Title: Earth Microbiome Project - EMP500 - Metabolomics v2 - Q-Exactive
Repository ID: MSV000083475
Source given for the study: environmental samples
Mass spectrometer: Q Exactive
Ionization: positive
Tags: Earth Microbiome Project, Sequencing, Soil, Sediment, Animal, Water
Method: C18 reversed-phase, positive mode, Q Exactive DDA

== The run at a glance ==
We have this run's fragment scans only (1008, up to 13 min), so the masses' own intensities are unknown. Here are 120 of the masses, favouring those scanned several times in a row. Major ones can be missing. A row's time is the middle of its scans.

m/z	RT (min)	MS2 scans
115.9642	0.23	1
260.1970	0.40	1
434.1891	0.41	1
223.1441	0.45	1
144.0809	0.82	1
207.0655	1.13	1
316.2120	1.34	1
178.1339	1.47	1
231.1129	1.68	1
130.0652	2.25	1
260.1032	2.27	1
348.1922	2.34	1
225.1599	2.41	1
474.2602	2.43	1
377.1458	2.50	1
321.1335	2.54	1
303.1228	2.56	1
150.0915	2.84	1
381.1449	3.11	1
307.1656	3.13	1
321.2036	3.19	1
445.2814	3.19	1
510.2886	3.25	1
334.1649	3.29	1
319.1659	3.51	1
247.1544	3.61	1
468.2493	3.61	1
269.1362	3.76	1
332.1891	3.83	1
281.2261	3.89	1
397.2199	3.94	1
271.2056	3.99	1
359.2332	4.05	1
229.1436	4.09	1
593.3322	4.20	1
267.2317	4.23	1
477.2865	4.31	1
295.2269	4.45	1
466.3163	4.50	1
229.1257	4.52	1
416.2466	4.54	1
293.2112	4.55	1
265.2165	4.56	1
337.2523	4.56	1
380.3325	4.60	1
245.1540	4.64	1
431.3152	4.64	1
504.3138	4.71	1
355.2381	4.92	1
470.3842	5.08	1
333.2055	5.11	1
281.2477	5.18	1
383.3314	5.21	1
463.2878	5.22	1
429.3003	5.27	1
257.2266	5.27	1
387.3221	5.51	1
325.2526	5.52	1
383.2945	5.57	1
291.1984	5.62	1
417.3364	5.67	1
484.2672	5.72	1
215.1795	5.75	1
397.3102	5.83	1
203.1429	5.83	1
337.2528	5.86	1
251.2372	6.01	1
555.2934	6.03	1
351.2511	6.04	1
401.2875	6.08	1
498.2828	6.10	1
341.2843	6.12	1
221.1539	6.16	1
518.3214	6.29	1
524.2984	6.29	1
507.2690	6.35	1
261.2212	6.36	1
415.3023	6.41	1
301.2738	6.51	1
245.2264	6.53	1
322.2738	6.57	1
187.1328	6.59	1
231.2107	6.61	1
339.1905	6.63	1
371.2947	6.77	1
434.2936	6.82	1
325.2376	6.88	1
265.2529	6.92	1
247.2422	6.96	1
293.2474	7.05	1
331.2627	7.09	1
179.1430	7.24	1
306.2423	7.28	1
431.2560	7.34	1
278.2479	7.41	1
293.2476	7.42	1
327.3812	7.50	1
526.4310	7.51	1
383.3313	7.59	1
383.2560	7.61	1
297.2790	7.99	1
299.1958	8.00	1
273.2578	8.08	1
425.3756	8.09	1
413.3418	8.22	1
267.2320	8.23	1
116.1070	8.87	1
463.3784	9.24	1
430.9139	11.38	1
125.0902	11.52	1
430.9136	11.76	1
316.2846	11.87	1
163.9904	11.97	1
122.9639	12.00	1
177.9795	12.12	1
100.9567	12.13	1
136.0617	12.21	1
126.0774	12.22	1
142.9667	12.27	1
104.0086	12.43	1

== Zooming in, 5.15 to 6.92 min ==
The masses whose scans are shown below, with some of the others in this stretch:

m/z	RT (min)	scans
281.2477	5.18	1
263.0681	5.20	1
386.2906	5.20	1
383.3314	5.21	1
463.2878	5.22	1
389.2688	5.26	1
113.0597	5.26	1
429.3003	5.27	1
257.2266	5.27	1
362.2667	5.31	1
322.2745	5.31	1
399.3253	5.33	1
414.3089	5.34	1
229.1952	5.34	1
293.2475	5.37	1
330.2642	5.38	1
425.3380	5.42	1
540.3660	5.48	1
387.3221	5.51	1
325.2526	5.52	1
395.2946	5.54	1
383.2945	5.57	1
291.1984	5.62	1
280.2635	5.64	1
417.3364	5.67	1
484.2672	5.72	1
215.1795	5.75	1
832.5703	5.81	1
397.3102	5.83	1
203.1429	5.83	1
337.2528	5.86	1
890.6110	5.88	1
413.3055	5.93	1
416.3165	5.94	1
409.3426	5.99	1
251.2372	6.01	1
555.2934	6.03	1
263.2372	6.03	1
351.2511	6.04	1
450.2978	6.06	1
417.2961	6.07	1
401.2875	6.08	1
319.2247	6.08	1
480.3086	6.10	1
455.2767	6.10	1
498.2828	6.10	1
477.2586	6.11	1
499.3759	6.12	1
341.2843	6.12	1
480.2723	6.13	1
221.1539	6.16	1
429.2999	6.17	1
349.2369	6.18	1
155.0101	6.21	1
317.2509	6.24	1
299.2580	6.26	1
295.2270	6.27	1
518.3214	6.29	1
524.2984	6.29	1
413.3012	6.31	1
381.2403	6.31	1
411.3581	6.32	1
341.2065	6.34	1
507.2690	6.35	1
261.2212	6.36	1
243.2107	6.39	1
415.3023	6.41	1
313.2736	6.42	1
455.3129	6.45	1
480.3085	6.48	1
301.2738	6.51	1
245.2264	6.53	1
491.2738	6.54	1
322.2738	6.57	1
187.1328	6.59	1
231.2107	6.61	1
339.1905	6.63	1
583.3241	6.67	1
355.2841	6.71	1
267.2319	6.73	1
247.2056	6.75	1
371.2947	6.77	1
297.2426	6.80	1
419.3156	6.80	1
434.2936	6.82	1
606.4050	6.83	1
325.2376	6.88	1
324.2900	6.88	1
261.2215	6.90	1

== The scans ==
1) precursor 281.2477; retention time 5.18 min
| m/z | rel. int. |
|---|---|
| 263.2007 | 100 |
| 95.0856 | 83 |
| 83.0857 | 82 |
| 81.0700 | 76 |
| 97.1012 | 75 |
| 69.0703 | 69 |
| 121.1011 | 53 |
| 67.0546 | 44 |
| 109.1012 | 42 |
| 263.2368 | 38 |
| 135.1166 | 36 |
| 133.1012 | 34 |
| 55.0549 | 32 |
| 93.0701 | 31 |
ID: The ion is C18H33O2+.
Peak assignments: 263.2368 C18H31O+ loss of H2O; 135.1166 C10H15+; 133.1012 C10H13+; 109.1012 C8H13+; 97.1012 C7H13+; 95.0856 C7H11+; 93.0701 C7H9+; 83.0857 C6H11+; 81.0700 C6H9+; 69.0703 C5H9+; 67.0546 C5H7+; 55.0549 C4H7+

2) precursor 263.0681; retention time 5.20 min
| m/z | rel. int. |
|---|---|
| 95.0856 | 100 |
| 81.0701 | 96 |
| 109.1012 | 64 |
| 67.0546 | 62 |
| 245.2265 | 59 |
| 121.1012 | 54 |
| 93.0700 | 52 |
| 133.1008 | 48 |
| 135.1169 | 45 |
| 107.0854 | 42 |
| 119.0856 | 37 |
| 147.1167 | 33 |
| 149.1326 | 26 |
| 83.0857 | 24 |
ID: Tentative composition C15H12NaO3+. This ion alone may not settle the call.

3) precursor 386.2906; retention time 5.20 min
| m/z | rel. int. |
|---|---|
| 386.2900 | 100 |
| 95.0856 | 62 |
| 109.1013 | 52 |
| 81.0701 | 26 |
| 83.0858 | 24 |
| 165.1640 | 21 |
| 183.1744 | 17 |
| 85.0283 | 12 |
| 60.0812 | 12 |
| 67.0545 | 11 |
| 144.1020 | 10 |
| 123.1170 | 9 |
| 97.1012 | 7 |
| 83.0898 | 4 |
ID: The ion is C21H40NO5+. Class: Fatty Acyls.
Peak assignments: 386.2900 C21H40NO5+ precursor; 183.1744 C12H23O+; 165.1640 C12H21+; 144.1020 C7H14NO2+; 123.1170 C9H15+; 109.1013 C8H13+; 97.1012 C7H13+; 95.0856 C7H11+; 85.0283 C4H5O2+; 83.0858 C6H11+; 81.0701 C6H9+; 67.0545 C5H7+; 60.0812 C3H10N+

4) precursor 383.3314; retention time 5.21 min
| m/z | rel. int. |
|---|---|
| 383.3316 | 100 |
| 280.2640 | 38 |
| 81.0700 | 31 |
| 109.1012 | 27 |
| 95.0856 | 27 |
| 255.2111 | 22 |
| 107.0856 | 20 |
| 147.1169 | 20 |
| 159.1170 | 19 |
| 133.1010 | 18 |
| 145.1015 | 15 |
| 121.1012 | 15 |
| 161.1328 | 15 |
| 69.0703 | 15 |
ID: The ion is C27H43O+. Class: Steroids and steroid derivatives.
Peak assignments: 383.3316 C27H43O+ precursor; 255.2111 C19H27+; 161.1328 C12H17+; 159.1170 C12H15+; 147.1169 C11H15+; 145.1015 C11H13+; 133.1010 C10H13+; 109.1012 C8H13+; 107.0856 C8H11+; 95.0856 C7H11+; 81.0700 C6H9+; 69.0703 C5H9+
Candidates, with the chance of each: 16alpha,27-dihydroxycholesterol, CC(CO)CCCC(C)C1C(O)CC2C3CC=C4CC(O)CCC4(C)C3CCC21C as [M+H-2H2O]+ 0.07; CC(C)=CCC(O)C(C)C1CCC2C3CC=C4CC(O)CCC4(C)C3CCC12C as [M+H-H2O]+ 0.06; CC(O)(CCCCCCO)C1CCC2C3CC=C4CC(O)CCC4(C)C3CCC21C as [M+H-2H2O]+ 0.05; C=C(C)CC=CC(C)C1CCC2C3CC=C4CC(O)CCC4(C)C3CCC12C as [M+H]+ 0.04; other 0.78

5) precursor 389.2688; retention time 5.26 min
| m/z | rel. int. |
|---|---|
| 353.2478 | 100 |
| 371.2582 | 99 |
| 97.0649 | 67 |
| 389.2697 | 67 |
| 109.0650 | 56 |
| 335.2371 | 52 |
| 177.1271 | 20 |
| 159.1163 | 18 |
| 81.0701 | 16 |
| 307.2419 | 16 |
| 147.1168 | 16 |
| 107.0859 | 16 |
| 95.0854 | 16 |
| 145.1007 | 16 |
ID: [M+H]+ of C24H36O4; a weak lead is 12beta-Hydroxy-3-oxochol-4-en-24-oic Acid, CC(CCC(=O)O)C1CCC2C3CCC4=CC(=O)CCC4(C)C3CC(O)C12C or something close to it. Class: Steroids and steroid derivatives.
Peak assignments: 389.2697 C24H37O4+ precursor; 371.2582 C24H35O3+ loss of H2O; 353.2478 C24H33O2+ loss of 2 H2O; 335.2371 C24H31O+ loss of 3 H2O; 307.2419 C23H31+; 177.1271 C12H17O+; 159.1163 C12H15+; 147.1168 C11H15+; 145.1007 C11H13+; 109.0650 C7H9O+; 107.0859 C8H11+; 97.0649 C6H9O+; 95.0854 C7H11+; 81.0701 C6H9+
Candidates for C24H36O4 [M+H]+, with the chance of each: 12beta-Hydroxy-3-oxochol-4-en-24-oic Acid, CC(CCC(=O)O)C1CCC2C3CCC4=CC(=O)CCC4(C)C3CC(O)C12C 0.34; 6beta-Hydroxy-3-oxochol-4-en-24-oic Acid, CC(CCC(=O)O)C1CCC2C3CC(O)C4=CC(=O)CCC4(C)C3CCC12C 0.05; other 0.61

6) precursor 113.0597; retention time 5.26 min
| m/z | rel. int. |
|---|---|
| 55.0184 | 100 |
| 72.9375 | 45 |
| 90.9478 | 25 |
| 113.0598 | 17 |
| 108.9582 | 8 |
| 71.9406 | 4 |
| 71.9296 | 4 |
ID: The ion is C6H9O2+. This scan alone may not settle the call.
Peak assignments: 113.0598 C6H9O2+ precursor; 55.0184 C3H3O+ loss of C3H6O
Candidates for C6H10O3 [M+H-H2O]+, with the chance of each: 2-hydroxypropyl prop-2-enoate, C=CC(=O)OCC(C)O 0.08; 3-hydroxypropyl prop-2-enoate, C=CC(=O)OCCCO 0.03; other 0.89

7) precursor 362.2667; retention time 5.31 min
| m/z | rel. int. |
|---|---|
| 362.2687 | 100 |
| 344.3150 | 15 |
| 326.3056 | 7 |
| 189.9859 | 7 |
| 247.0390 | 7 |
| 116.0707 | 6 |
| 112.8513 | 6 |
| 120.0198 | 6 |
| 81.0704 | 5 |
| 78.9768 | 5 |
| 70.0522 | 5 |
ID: Tentative composition C20H37NNaO3+. This ion alone may not settle the call.

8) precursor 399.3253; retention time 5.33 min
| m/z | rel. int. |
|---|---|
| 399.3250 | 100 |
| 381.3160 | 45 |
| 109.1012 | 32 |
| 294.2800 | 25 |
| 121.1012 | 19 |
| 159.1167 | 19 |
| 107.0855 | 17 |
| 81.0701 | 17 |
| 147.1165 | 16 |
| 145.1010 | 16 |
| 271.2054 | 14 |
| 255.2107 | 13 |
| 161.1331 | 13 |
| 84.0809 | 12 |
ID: By mass alone: 159.1167 C12H15+, 147.1165 C11H15+, 145.1010 C11H13+, 109.1012 C8H13+, 107.0855 C8H11+, 84.0809 C5H10N+, 81.0701 C6H9+. Commonly read as 84.0809 (lysine or pipecolate immonium), though other structures fit.

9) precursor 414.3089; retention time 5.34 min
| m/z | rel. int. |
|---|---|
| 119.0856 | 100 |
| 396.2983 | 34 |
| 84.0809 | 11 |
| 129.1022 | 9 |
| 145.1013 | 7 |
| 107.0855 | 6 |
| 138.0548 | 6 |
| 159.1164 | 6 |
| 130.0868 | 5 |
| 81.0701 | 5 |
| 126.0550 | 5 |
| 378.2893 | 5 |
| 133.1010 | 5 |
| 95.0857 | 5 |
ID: Tentative formulas, best first: C23H41N3NaO2+, score 0.16. Neutral losses: H2O to 396.2983. By mass alone: 159.1164 C12H15+, 145.1013 C11H13+, 138.0548 C7H8NO2+, 130.0868 C6H12NO2+, 129.1022 C6H13N2O+, 126.0550 C6H8NO2+, 119.0856 C9H11+, 107.0855 C8H11+, 84.0809 C5H10N+, 81.0701 C6H9+.

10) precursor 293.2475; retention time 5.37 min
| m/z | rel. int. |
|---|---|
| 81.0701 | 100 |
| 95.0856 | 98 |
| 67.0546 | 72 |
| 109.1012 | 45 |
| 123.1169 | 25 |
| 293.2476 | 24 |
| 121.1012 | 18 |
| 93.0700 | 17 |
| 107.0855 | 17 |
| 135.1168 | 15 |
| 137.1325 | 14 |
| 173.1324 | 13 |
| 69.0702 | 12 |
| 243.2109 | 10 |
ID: A weak lead: FA 18:3 methyl ester, C19H32O2, [M+H]+.
Peak assignments: 293.2476 C19H33O2+ precursor; 243.2109 C18H27+; 137.1325 C10H17+; 135.1168 C10H15+; 123.1169 C9H15+; 109.1012 C8H13+; 107.0855 C8H11+; 95.0856 C7H11+; 93.0700 C7H9+; 81.0701 C6H9+; 69.0702 C5H9+; 67.0546 C5H7+

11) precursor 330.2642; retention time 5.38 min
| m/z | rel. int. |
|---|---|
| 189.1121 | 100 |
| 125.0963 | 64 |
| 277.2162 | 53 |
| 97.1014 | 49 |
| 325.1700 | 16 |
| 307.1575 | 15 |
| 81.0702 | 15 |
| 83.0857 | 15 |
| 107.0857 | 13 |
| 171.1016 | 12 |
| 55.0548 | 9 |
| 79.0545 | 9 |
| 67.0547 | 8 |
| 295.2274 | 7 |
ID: C18H36NO4+; most likely C18H32O4 as [M+NH4]+. No structure assigned. Class: Fatty Acyls.
Peak assignments: 295.2274 C18H31O3+ loss of H2O + NH3; 277.2162 C18H29O2+ loss of 2 H2O + NH3; 189.1121 C9H17O4+; 171.1016 C9H15O3+; 125.0963 C8H13O+; 107.0857 C8H11+; 97.1014 C7H13+; 83.0857 C6H11+; 81.0702 C6H9+; 79.0545 C6H7+; 67.0547 C5H7+; 55.0548 C4H7+
Candidates for C18H32O4 [M+NH4]+, with the chance of each: 9-[(Z)-non-2-enoxy]-9-oxononanoic acid, CCCCCCC=CCOC(=O)CCCCCCCC(=O)O 0.49; other 0.51

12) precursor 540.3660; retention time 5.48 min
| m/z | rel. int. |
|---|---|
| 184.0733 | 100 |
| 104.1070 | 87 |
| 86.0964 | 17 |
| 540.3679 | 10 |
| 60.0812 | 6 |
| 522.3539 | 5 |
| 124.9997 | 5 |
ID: C26H55NO8P+; most likely C26H54NO8P as [M+H]+. No structure assigned. Class: Glycerophospholipids.
Peak assignments: 540.3679 C26H55NO8P+ precursor; 522.3539 C26H53NO7P+ loss of H2O; 184.0733 C5H15NO4P+; 124.9997 C2H6O4P+; 104.1070 C5H14NO+; 86.0964 C5H12N+; 60.0812 C3H10N+

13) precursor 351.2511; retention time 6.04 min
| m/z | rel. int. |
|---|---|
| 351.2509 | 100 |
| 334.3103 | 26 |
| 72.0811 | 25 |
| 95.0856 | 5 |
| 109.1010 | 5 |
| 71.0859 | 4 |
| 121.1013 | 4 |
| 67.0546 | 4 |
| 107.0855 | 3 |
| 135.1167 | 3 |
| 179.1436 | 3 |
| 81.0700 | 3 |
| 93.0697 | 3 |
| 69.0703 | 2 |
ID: By mass alone: 135.1167 C10H15+, 109.1010 C8H13+, 107.0855 C8H11+, 95.0856 C7H11+, 93.0697 C7H9+, 81.0700 C6H9+, 72.0811 C4H10N+, 71.0859 C5H11+, 69.0703 C5H9+, 67.0546 C5H7+.

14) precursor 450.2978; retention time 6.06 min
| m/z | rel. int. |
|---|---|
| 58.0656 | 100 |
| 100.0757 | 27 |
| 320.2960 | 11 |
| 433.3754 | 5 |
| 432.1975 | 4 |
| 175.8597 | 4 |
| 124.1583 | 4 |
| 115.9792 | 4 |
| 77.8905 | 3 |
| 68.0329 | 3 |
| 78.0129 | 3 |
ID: The ion is C22H45NO6P+. Class: Glycerophospholipids. This scan alone may not settle the call.
Peak assignments: 320.2960 C21H38NO+; 100.0757 C5H10NO+; 58.0656 C3H8N+

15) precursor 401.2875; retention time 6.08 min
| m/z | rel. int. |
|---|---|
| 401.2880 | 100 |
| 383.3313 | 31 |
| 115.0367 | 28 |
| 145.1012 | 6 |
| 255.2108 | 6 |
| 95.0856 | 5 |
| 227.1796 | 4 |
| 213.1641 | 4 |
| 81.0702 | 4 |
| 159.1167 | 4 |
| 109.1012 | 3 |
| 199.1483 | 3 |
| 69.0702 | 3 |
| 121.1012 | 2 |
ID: C20H42NaO6+; most likely C20H42O6 as [M+Na]+. No structure assigned. This scan alone may not settle the call.
Peak assignments: 401.2880 C20H42NaO6+ precursor; 213.1641 C16H21+; 199.1483 C15H19+; 159.1167 C12H15+; 145.1012 C11H13+; 115.0367 C3H8NaO3+; 109.1012 C8H13+; 95.0856 C7H11+; 81.0702 C6H9+; 69.0702 C5H9+

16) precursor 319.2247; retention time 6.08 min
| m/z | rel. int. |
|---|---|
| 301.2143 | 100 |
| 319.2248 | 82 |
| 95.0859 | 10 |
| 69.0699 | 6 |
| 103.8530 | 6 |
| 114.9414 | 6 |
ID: C18H32NaO3+; most likely C18H32O3 as [M+Na]+. No structure assigned.
Peak assignments: 319.2248 C18H32NaO3+ precursor; 301.2143 C18H30NaO2+ loss of H2O; 95.0859 C7H11+; 69.0699 C5H9+

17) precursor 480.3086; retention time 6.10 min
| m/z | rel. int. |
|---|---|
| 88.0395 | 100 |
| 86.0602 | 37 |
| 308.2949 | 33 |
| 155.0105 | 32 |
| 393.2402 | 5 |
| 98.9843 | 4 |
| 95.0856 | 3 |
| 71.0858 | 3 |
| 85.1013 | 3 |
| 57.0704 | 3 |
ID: C23H47NO7P+; most likely C23H46NO7P as [M+H]+. No structure assigned. Class: Glycerophospholipids. This scan alone may not settle the call.
Peak assignments: 393.2402 C19H38O6P+ loss of C4H9NO; 308.2949 C20H38NO+; 155.0105 C3H8O5P+; 88.0395 C3H6NO2+; 86.0602 C4H8NO+
Candidates for C23H46NO7P [M+H]+, with the chance of each: CCCCCCCC=CCCCCCCCC(=O)OCC(O)COP(=O)(O)OCCNC (in silico) 0.10; other 0.90

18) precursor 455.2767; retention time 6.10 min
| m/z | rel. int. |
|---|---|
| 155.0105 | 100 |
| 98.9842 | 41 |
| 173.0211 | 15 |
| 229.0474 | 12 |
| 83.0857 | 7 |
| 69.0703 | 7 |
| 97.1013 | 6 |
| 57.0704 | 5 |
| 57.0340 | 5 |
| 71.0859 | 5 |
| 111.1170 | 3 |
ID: A weak lead: LPG O-15:1, C21H43O8P, [M+H]+.
Peak assignments: 229.0474 C6H14O7P+; 173.0211 C3H10O6P+; 155.0105 C3H8O5P+; 98.9842 H4O4P+; 97.1013 C7H13+; 83.0857 C6H11+; 71.0859 C5H11+; 69.0703 C5H9+; 57.0704 C4H9+; 57.0340 C3H5O+

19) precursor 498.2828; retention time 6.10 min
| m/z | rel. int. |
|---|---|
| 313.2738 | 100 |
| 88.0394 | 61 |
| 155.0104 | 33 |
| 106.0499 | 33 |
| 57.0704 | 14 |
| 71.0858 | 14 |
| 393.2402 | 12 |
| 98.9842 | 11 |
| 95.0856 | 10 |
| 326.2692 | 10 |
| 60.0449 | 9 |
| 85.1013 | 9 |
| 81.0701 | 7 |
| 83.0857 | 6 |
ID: A weak lead: LPS 16:0, C22H44NO9P, [M+H]+.
Peak assignments: 393.2402 C19H38O6P+; 326.2692 C19H36NO3+; 313.2738 C19H37O3+; 155.0104 C3H8O5P+; 106.0499 C3H8NO3+; 98.9842 H4O4P+; 95.0856 C7H11+; 88.0394 C3H6NO2+; 85.1013 C6H13+; 83.0857 C6H11+; 81.0701 C6H9+; 71.0858 C5H11+; 60.0449 C2H6NO+; 57.0704 C4H9+

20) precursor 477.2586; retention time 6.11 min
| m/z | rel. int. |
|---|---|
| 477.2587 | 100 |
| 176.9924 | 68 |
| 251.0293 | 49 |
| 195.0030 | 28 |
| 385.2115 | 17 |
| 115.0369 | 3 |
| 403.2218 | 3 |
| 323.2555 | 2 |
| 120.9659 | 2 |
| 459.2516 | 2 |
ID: Appears at about the same time as scan 18, and the two masses fit one molecule, C21H43O8P, as [M+H]+ there and [M+Na]+ here. A weak lead: LPG O-15:1, C21H43O8P, [M+Na]+.
Peak assignments: 477.2587 C21H43NaO8P+ precursor; 403.2218 C18H37NaO6P+ loss of C3H6O2; 385.2115 C18H35NaO5P+ loss of C3H8O3; 251.0293 C6H13NaO7P+; 195.0030 C3H9NaO6P+; 176.9924 C3H7NaO5P+; 115.0369 C3H8NaO3+

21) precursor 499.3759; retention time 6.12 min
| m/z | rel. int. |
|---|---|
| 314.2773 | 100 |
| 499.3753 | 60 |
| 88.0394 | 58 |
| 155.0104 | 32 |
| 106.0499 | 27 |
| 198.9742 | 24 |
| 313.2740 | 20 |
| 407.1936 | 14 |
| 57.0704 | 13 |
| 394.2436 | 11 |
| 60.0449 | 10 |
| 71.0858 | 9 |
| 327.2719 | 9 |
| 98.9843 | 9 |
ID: Tentative composition C30H52NaO4+. This ion alone may not settle the call.

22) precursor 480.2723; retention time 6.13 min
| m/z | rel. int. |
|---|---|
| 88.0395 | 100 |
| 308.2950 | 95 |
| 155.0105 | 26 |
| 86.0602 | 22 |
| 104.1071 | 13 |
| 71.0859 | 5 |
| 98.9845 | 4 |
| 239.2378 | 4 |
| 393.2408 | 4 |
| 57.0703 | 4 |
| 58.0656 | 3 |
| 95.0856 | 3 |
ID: Tentative composition C22H43NO8P+. This ion alone may not settle the call.
Peak assignments: 308.2950 C20H38NO+; 155.0105 C3H8O5P+; 104.1071 C5H14NO+; 88.0395 C3H6NO2+; 86.0602 C4H8NO+; 71.0859 C5H11+

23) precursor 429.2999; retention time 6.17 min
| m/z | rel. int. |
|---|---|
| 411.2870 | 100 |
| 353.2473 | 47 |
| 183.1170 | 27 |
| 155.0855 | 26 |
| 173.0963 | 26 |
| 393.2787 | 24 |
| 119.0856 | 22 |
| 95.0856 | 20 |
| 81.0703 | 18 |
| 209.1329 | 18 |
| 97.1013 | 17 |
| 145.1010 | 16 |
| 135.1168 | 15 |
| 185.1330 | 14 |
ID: The ion is C27H41O4+. Class: Steroids and steroid derivatives.
Peak assignments: 393.2787 C27H37O2+ loss of 2 H2O; 353.2473 C24H33O2+ loss of C3H8O2; 209.1329 C16H17+; 185.1330 C14H17+; 183.1170 C14H15+; 173.0963 C12H13O+; 155.0855 C12H11+; 145.1010 C11H13+; 135.1168 C10H15+; 119.0856 C9H11+; 97.1013 C7H13+; 95.0856 C7H11+; 81.0703 C6H9+

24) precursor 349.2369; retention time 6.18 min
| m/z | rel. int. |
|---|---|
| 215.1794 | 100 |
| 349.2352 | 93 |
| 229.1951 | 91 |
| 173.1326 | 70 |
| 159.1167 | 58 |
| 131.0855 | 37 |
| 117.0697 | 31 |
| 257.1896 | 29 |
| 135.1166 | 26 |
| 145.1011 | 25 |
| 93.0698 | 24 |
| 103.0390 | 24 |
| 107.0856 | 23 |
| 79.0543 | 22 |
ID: Tentative formulas, best first: C21H33O4+, score 0.84. If right, neutral C21H32O4, [M+H]+. Assuming C21H33O4+: assigned ions: 257.1896 C18H25O+, 229.1951 C17H25+, 215.1794 C16H23+, 173.1326 C13H17+, 159.1167 C12H15+, 145.1011 C11H13+, 135.1166 C10H15+, 131.0855 C10H11+, 117.0697 C9H9+, 107.0856 C8H11+, 103.0390 C4H7O3+, 93.0698 C7H9+, 79.0543 C6H7+.

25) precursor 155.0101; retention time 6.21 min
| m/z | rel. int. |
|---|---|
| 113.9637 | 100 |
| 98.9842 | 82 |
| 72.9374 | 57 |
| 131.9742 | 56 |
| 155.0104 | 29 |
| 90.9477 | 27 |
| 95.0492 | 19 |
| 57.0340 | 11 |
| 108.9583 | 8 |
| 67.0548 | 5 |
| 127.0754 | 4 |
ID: The ion is C3H8O5P+. Much of the strong signal is not assigned to this ion.

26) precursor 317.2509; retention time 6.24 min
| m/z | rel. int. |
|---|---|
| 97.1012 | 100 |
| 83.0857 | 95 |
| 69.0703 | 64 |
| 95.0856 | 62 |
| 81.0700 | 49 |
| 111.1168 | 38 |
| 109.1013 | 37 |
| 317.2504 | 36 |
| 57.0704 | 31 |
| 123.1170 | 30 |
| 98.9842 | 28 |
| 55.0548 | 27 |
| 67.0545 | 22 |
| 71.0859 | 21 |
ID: Tentative composition C18H37O2S+.
Peak assignments: 317.2504 C18H37O2S+ precursor; 123.1170 C9H15+; 111.1168 C8H15+; 109.1013 C8H13+; 97.1012 C7H13+; 95.0856 C7H11+; 83.0857 C6H11+; 81.0700 C6H9+; 71.0859 C5H11+; 69.0703 C5H9+; 67.0545 C5H7+; 57.0704 C4H9+; 55.0548 C4H7+
Candidates for C18H36O2S [M+H]+, with the chance of each: 17-methylsulfinylheptadecan-2-one, CC(=O)CCCCCCCCCCCCCCCS(C)=O 0.15; other 0.85

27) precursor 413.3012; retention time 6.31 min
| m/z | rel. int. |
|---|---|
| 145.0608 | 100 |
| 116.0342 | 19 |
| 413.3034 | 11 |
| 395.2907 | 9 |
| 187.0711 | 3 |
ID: C22H41N2O5+; most likely C22H40N2O5 as [M+H]+. No structure assigned. Class: Carboxylic acids and derivatives. This scan alone may not settle the call.
Peak assignments: 413.3034 C22H41N2O5+ precursor; 395.2907 C22H39N2O4+ loss of H2O; 145.0608 C5H9N2O3+; 116.0342 C4H6NO3+

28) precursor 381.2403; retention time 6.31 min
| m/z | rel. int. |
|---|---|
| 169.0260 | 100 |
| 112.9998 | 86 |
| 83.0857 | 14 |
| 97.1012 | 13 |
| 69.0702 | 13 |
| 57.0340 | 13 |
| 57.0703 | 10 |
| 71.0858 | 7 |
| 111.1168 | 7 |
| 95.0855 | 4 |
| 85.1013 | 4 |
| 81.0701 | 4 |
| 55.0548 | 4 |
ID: Tentative composition C23H34NaO3+. This ion alone may not settle the call.
Peak assignments: 169.0260 C9H6NaO2+; 111.1168 C8H15+; 97.1012 C7H13+; 95.0855 C7H11+; 85.1013 C6H13+; 83.0857 C6H11+; 81.0701 C6H9+; 71.0858 C5H11+; 69.0702 C5H9+; 57.0703 C4H9+; 57.0340 C3H5O+

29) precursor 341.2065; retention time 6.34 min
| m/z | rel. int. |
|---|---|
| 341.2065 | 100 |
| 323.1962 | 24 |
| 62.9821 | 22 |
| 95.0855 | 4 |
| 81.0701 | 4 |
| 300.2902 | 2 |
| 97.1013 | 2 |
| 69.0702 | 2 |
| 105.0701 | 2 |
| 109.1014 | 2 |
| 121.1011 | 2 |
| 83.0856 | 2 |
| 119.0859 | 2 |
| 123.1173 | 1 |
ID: Tentative composition C17H29N2O5+. This scan alone may not settle the call.
Peak assignments: 341.2065 C17H29N2O5+ precursor; 323.1962 C17H27N2O4+ loss of H2O; 123.1173 C9H15+; 119.0859 C9H11+; 109.1014 C8H13+; 105.0701 C8H9+; 97.1013 C7H13+; 95.0855 C7H11+; 83.0856 C6H11+; 81.0701 C6H9+; 69.0702 C5H9+

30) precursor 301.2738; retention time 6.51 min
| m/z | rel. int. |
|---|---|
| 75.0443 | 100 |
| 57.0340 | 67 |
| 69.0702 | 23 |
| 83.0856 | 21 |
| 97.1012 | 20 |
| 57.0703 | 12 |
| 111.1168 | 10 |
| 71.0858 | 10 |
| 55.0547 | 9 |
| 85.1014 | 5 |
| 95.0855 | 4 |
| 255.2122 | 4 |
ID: C18H37O3+; most likely C18H36O3 as [M+H]+. No structure assigned.
Peak assignments: 111.1168 C8H15+; 97.1012 C7H13+; 85.1014 C6H13+; 83.0856 C6H11+; 75.0443 C3H7O2+; 71.0858 C5H11+; 69.0702 C5H9+; 57.0703 C4H9+; 57.0340 C3H5O+; 55.0547 C4H7+

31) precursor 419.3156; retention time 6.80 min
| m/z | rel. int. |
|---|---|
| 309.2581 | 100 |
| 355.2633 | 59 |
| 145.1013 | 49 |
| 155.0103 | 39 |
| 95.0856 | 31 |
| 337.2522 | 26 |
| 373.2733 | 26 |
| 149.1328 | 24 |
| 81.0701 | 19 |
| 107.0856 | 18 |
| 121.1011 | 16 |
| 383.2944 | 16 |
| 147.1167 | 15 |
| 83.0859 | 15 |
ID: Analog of methyl (3alpha)-3-hydroxy-12-oxocholan-24-oate (COC(=O)CCC(C)C1CCC2C3CCC4CC(O)CCC4(C)C3CC(=O)C12C); mass difference +14.0157, +CH2. That gives C26H42O4 ([M+H]+). Suggests one more CH2 (methylated form or homolog). The link is tentative.
Peak assignments: 383.2944 C26H39O2+ loss of 2 H2O; 373.2733 C24H37O3+ loss of C2H6O; 355.2633 C24H35O2+; 337.2522 C24H33O+; 309.2581 C23H33+; 149.1328 C11H17+; 147.1167 C11H15+; 145.1013 C11H13+; 107.0856 C8H11+; 95.0856 C7H11+; 81.0701 C6H9+

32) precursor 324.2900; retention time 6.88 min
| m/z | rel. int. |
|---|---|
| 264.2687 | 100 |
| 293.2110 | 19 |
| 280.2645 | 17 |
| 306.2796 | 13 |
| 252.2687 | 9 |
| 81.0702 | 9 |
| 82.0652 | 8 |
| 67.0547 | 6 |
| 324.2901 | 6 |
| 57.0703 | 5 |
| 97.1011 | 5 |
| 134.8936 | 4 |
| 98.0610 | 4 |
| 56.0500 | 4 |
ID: The ion is C20H38NO2+. Class: Sphingolipids.
Peak assignments: 324.2901 C20H38NO2+ precursor; 306.2796 C20H36NO+ loss of H2O; 280.2645 C18H34NO+ loss of C2H4O; 264.2687 C18H34N+ loss of C2H4O2; 252.2687 C17H34N+ loss of C3H4O2; 98.0610 C5H8NO+; 97.1011 C7H13+; 82.0652 C5H8N+; 81.0702 C6H9+; 67.0547 C5H7+; 57.0703 C4H9+; 56.0500 C3H6N+

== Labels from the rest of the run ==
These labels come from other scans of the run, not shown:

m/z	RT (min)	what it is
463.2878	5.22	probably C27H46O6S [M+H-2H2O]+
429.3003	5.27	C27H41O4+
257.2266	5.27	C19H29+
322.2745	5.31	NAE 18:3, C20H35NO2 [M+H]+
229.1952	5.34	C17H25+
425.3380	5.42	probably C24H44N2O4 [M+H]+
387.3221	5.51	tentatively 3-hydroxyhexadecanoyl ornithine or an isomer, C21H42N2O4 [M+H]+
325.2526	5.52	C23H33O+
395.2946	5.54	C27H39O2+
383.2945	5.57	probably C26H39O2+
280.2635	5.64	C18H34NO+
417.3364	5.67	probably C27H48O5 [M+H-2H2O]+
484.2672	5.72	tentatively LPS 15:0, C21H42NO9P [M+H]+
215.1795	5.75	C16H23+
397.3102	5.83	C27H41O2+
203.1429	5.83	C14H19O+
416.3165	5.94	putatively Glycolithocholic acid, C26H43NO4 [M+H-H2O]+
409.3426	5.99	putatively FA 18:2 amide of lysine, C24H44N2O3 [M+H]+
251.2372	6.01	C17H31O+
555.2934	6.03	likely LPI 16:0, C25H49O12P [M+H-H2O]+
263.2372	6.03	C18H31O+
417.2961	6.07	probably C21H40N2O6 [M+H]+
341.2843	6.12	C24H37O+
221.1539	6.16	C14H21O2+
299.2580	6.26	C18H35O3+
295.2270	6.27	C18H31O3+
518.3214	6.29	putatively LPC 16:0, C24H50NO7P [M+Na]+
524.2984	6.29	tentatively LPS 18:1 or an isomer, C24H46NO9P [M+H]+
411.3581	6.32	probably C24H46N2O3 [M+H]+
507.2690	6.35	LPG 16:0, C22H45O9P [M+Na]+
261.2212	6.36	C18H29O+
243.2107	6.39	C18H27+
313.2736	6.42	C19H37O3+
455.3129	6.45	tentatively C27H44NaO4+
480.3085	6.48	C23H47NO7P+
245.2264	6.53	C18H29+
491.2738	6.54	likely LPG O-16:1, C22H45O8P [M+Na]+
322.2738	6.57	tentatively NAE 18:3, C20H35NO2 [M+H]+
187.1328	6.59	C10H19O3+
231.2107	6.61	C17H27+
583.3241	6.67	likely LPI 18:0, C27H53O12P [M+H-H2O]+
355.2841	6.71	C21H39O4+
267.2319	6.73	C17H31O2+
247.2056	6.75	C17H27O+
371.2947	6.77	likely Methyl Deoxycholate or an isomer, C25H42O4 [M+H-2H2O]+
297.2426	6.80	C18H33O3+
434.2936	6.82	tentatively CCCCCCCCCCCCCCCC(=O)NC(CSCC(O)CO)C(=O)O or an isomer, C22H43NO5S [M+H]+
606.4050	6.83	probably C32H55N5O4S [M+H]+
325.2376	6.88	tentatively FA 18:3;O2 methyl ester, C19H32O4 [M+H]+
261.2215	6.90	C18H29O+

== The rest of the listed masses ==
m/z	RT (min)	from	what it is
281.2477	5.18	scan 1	C18H33O2+
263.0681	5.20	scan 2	tentatively C15H12NaO3+
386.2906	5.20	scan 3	C21H40NO5+
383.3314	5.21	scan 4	C27H43O+
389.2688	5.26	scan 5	tentatively 12beta-Hydroxy-3-oxochol-4-en-24-oic Acid or an isomer, C24H36O4 [M+H]+
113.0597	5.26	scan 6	probably C6H9O2+
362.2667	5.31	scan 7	tentatively C20H37NNaO3+
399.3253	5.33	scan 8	unknown
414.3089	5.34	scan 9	unknown
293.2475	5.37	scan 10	tentatively FA 18:3 methyl ester, C19H32O2 [M+H]+
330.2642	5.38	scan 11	probably C18H32O4 [M+NH4]+
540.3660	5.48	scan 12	probably C26H54NO8P [M+H]+
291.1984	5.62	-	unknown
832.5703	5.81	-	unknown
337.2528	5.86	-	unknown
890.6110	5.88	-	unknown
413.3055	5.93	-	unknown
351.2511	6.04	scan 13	unknown
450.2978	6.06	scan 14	probably C22H45NO6P+
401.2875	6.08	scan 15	probably C20H42O6 [M+Na]+
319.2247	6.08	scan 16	probably C18H32O3 [M+Na]+
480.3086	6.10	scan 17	probably C23H46NO7P [M+H]+
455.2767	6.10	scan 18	tentatively LPG O-15:1, C21H43O8P [M+H]+
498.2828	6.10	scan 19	tentatively LPS 16:0, C22H44NO9P [M+H]+
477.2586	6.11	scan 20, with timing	probably [M+Na]+ of the molecule that gives 455.2767 (tentatively LPG O-15:1)
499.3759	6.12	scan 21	tentatively C30H52NaO4+
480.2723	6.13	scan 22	tentatively C22H43NO8P+
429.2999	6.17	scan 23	C27H41O4+
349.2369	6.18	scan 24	unknown
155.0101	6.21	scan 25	probably C3H8O5P+ (the spectrum may be mixed)
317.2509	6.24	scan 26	tentatively C18H37O2S+
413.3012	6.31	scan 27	probably C22H40N2O5 [M+H]+
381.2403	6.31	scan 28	tentatively C23H34NaO3+
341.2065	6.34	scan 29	tentatively C17H29N2O5+
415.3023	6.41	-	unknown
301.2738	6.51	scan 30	probably C18H36O3 [M+H]+
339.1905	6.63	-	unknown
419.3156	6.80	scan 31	probably C26H42O4 [M+H]+
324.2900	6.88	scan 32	C20H38NO2+

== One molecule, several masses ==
- At 6.10 min, 2 masses probably come from one molecule, tentatively LPG O-15:1 (C21H43O8P): 455.2767 [M+H]+ and 477.2586 [M+Na]+.